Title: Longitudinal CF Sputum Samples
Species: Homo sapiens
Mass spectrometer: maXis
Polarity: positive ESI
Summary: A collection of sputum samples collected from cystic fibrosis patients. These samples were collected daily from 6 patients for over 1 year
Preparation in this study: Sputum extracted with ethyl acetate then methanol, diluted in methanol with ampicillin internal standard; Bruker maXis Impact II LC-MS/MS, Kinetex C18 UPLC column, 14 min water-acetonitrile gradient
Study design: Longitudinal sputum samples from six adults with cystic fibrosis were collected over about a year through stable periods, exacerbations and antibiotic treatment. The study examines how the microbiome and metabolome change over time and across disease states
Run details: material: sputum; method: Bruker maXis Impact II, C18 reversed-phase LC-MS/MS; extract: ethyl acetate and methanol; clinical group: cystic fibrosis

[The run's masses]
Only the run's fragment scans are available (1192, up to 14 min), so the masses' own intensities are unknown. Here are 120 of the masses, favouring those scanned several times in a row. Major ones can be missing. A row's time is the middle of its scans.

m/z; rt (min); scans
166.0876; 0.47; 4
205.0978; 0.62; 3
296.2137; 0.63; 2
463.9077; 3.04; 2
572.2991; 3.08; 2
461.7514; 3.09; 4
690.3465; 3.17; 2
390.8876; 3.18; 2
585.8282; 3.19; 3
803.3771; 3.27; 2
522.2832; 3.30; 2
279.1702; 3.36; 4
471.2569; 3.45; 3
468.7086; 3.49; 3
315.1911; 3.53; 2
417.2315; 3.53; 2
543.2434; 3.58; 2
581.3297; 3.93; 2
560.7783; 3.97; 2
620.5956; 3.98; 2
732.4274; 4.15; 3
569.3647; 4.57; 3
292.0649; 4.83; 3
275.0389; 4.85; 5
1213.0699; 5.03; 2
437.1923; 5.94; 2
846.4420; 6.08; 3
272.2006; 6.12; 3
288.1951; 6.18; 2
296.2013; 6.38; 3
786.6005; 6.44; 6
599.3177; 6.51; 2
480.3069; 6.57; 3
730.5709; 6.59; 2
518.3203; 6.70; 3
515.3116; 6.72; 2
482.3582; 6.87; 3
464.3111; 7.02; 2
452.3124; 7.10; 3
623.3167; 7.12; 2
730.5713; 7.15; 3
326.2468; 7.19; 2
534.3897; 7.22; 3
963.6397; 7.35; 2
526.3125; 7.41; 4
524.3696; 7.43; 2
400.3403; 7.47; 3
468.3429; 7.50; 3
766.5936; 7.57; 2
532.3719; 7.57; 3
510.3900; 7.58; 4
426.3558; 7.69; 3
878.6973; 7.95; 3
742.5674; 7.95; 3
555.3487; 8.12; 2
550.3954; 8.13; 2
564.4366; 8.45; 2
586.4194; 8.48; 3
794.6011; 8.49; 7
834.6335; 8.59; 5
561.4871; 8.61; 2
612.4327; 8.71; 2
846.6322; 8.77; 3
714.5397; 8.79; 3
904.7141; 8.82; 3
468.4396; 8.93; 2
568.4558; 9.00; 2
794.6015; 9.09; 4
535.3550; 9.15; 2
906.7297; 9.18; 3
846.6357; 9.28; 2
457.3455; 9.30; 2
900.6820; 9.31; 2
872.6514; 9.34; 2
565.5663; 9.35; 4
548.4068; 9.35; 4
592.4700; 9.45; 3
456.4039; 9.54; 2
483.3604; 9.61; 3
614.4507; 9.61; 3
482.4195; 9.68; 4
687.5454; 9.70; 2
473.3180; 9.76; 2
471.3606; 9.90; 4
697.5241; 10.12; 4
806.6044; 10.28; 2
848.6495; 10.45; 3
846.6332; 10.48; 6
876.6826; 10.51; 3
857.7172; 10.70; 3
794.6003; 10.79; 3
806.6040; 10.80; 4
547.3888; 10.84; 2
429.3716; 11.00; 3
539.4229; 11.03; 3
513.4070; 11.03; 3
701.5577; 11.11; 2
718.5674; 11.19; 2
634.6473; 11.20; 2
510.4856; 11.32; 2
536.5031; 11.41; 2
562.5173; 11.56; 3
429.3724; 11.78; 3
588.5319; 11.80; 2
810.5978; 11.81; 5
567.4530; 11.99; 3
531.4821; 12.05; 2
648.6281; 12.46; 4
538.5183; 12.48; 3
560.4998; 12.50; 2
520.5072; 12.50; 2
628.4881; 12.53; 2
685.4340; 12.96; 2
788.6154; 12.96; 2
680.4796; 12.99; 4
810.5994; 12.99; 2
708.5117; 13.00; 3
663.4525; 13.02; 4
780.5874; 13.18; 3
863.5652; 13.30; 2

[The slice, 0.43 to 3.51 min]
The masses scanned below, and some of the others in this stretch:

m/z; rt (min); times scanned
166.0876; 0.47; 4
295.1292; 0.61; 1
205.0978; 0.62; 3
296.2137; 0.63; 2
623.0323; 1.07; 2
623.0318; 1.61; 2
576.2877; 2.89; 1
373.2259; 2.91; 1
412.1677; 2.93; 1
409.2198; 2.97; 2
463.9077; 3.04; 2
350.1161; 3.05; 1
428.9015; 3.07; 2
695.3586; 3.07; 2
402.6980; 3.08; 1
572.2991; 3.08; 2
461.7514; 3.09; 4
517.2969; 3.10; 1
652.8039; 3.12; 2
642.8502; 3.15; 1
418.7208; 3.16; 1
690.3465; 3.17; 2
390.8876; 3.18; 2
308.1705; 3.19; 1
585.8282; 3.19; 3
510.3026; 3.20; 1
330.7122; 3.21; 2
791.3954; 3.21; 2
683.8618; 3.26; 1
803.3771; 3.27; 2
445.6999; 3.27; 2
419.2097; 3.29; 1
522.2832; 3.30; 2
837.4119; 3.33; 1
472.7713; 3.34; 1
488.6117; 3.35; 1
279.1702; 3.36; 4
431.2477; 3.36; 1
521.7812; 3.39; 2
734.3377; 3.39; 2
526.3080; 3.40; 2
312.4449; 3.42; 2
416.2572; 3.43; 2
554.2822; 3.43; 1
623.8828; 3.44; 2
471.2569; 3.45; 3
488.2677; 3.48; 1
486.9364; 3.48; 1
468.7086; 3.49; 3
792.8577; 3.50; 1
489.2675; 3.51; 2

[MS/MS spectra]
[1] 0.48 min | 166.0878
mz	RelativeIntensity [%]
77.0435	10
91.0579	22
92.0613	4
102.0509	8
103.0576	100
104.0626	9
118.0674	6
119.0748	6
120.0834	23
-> Mass differences fit CH2O2 to 120.0834. Best ion formula, uncertain: C9H12NO2+. Much of the strong signal is not assigned to this ion.

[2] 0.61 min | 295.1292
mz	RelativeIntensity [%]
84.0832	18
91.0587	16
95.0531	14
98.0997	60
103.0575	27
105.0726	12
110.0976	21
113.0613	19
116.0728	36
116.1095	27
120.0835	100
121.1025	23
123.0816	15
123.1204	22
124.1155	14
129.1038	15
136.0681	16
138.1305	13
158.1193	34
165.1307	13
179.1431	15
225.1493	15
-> Best ion formula, uncertain: C14H19N2O5+. This scan alone may not settle the call. Much of the strong signal is not assigned to this ion.

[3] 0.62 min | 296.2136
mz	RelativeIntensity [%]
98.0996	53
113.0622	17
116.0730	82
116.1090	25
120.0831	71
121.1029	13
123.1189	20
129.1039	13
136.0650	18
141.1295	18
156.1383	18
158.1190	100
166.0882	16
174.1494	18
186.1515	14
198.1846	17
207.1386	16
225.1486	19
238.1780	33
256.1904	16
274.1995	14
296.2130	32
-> Unassigned.

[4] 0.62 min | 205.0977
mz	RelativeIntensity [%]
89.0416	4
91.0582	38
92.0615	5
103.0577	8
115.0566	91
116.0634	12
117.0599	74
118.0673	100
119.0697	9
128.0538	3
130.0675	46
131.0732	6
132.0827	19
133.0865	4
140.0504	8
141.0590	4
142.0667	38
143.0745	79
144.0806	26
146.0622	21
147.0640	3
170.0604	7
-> Mass differences fit C2H5NO2 to 130.0675. Best ion formula, uncertain: C11H13N2O2+. This scan alone may not settle the call. Much of the strong signal is not assigned to this ion.

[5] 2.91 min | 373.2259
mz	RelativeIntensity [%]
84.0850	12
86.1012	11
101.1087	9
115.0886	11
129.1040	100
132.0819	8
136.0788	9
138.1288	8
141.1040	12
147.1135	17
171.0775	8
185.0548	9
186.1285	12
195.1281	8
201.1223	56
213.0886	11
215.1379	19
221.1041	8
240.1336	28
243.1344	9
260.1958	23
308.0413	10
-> Fragments with one fitting formula: 138.1288 C9H16N+, 132.0819 C9H10N+.

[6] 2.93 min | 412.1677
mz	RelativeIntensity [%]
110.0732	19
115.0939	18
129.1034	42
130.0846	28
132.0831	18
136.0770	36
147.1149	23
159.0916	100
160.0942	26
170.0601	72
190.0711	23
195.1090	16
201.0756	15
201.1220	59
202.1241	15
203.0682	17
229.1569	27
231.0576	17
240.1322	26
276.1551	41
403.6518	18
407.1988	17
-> Fragments with one fitting formula: 159.0916 C10H11N2+, 129.1034 C6H13N2O+. Commonly read as 159.0916 (tryptophan immonium), though other structures fit.

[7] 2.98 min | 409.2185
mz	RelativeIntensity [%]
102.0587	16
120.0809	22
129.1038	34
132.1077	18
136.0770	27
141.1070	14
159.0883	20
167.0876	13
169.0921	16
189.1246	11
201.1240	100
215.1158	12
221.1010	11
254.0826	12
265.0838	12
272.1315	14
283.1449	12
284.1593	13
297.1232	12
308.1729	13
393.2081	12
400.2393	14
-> Fragments with one fitting formula: 120.0809 C8H10N+. Commonly read as 120.0809 (phenylalanine immonium), though other structures fit.

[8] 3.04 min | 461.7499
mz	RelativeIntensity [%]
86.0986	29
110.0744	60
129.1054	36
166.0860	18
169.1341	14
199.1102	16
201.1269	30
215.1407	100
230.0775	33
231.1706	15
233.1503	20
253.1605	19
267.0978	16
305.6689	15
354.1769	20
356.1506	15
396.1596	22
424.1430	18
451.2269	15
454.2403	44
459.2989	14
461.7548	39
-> Not annotated.

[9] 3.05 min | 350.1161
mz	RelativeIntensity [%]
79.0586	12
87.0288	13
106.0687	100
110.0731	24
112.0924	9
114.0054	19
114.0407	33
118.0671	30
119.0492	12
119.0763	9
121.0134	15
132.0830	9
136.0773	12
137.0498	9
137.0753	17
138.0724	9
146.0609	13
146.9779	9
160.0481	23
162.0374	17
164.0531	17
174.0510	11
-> Assigned ions: 164.0531 C9H10NS+, 162.0374 C9H8NS+, 146.0609 C9H8NO+, 137.0753 C4H13N2OS+, 119.0492 C8H7O+, 106.0687 C4H12NS+. [M+H]+ of C16H19N3O4S; probably Ampicillin, CC1(C)SC2C(NC(=O)C(N)c3ccccc3)C(=O)N2C1C(=O)O or a near isomer. Confidence 0.78.

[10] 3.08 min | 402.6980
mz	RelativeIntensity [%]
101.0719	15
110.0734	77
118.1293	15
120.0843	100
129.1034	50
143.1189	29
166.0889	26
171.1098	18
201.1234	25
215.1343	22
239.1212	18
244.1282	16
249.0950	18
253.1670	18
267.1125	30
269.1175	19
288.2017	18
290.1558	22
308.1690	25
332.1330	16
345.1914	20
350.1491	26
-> Fragments with one fitting formula: 143.1189 C7H15N2O+, 129.1034 C6H13N2O+, 101.0719 C4H9N2O+.

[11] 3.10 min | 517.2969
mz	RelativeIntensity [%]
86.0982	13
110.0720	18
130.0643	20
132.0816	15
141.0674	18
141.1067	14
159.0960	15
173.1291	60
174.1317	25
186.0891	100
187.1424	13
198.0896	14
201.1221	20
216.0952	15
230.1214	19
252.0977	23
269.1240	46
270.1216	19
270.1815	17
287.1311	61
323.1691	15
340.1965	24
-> Likely formula C22H40N6O8 ([M+H]+, ion C22H41N6O8+). This scan alone may not settle the call. Confidence 0.82.

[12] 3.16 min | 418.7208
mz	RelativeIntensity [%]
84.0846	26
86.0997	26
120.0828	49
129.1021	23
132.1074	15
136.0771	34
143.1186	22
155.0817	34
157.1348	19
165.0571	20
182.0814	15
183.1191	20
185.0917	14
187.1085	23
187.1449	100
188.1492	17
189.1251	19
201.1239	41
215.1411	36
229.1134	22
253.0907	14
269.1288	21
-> Fragments with one fitting formula: 157.1348 C8H17N2O+, 143.1186 C7H15N2O+.

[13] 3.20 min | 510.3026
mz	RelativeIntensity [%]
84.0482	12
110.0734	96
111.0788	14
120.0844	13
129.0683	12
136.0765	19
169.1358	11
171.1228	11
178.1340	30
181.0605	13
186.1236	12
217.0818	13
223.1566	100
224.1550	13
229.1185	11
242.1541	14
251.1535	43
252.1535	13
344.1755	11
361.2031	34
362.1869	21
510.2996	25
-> Best ion formula, uncertain: C23H40N7O6+. This scan alone may not settle the call. Confidence 0.67.

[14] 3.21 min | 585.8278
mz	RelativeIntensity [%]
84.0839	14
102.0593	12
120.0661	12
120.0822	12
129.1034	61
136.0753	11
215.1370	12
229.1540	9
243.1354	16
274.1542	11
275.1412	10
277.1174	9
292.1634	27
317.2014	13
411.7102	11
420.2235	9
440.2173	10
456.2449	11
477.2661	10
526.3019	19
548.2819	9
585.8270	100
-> Fragments with one fitting formula: 129.1034 C6H13N2O+, 120.0661 C4H10NO3+.

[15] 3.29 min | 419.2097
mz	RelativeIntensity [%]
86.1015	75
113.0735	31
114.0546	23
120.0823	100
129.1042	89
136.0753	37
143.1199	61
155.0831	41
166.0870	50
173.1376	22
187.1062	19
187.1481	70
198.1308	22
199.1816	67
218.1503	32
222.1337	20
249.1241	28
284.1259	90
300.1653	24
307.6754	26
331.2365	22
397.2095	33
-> Fragments with one fitting formula: 114.0546 C5H8NO2+.

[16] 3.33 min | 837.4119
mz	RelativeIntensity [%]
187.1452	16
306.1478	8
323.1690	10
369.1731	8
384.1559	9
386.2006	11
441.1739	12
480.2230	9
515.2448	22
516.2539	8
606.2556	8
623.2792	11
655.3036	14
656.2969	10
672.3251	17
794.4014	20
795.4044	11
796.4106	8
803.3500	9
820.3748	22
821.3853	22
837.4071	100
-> Mass differences fit C2H2O to 795.4044.

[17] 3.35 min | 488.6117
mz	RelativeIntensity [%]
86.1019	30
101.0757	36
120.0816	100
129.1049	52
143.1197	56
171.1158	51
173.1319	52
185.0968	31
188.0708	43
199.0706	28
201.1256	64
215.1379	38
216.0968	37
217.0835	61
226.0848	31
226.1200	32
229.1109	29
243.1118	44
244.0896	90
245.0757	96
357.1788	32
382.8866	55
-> Fragments with one fitting formula: 120.0816 C8H10N+. Commonly read as 120.0816 (phenylalanine immonium), though other structures fit.

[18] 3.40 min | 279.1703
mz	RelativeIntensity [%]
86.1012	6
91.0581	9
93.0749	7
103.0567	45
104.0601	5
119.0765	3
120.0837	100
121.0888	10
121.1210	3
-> Ion formula C15H23N2O3+; adduct and structure open. This scan alone may not settle the call. Much of the strong signal is not assigned to this ion.

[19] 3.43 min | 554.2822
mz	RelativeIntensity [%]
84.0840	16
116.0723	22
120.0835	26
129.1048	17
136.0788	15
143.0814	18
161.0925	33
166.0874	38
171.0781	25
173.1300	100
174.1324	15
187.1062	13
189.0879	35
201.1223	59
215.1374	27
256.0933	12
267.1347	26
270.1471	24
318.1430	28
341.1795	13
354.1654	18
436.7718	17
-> Likely formula C25H39N5O9 ([M+H]+, ion C25H40N5O9+). This scan alone may not settle the call. Confidence 0.73.

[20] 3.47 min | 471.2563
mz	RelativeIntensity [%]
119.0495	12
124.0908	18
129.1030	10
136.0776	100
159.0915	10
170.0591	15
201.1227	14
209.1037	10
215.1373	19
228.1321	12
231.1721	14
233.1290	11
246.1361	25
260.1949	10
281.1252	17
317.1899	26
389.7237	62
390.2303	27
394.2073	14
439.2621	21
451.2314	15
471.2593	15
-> Fragments with one fitting formula: 159.0915 C10H11N2+, 129.1030 C6H13N2O+.

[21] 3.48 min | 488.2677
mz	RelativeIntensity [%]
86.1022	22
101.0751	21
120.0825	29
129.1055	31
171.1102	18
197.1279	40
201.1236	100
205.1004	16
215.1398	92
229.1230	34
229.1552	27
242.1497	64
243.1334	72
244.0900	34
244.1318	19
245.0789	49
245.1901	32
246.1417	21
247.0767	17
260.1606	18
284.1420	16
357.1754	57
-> Likely formula C21H37N5O8 ([M+H]+, ion C21H38N5O8+). This scan alone may not settle the call. Confidence 0.80.

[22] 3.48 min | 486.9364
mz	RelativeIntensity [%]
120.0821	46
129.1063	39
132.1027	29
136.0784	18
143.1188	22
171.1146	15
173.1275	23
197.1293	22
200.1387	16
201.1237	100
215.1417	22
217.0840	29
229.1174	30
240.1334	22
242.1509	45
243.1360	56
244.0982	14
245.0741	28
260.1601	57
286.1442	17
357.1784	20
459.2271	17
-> Fragments with one fitting formula: 143.1188 C7H15N2O+, 132.1027 C6H14NO2+.

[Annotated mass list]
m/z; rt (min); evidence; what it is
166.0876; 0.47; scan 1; tentatively C9H12NO2+ (the spectrum may be mixed)
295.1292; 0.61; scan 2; tentatively C14H19N2O5+ (the spectrum may be mixed)
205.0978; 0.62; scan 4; tentatively C11H13N2O2+ (the spectrum may be mixed)
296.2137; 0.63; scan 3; unknown
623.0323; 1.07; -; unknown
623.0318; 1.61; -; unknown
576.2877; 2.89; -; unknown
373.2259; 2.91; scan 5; unknown
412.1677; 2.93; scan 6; unknown
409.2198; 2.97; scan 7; unknown
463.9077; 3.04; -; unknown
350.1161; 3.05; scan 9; likely Ampicillin or an isomer, C16H19N3O4S [M+H]+
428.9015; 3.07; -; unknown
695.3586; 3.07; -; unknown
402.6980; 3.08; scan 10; unknown
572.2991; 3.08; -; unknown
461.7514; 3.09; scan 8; unknown
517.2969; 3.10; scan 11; probably C22H40N6O8 [M+H]+
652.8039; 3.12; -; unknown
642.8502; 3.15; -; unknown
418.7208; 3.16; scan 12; unknown
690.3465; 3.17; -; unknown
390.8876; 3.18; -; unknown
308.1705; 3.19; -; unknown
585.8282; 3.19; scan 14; unknown
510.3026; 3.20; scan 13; tentatively C23H40N7O6+
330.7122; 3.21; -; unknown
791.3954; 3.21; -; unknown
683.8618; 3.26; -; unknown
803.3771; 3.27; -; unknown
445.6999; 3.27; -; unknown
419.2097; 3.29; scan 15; unknown
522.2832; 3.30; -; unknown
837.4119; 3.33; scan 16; unknown
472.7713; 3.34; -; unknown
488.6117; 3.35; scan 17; unknown
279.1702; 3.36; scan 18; probably C15H23N2O3+ (the spectrum may be mixed)
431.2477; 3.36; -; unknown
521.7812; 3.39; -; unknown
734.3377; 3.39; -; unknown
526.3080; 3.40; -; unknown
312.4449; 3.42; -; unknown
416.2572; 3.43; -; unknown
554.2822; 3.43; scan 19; probably C25H39N5O9 [M+H]+
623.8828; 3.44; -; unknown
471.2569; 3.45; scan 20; unknown
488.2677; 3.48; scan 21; probably C21H37N5O8 [M+H]+
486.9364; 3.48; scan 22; unknown
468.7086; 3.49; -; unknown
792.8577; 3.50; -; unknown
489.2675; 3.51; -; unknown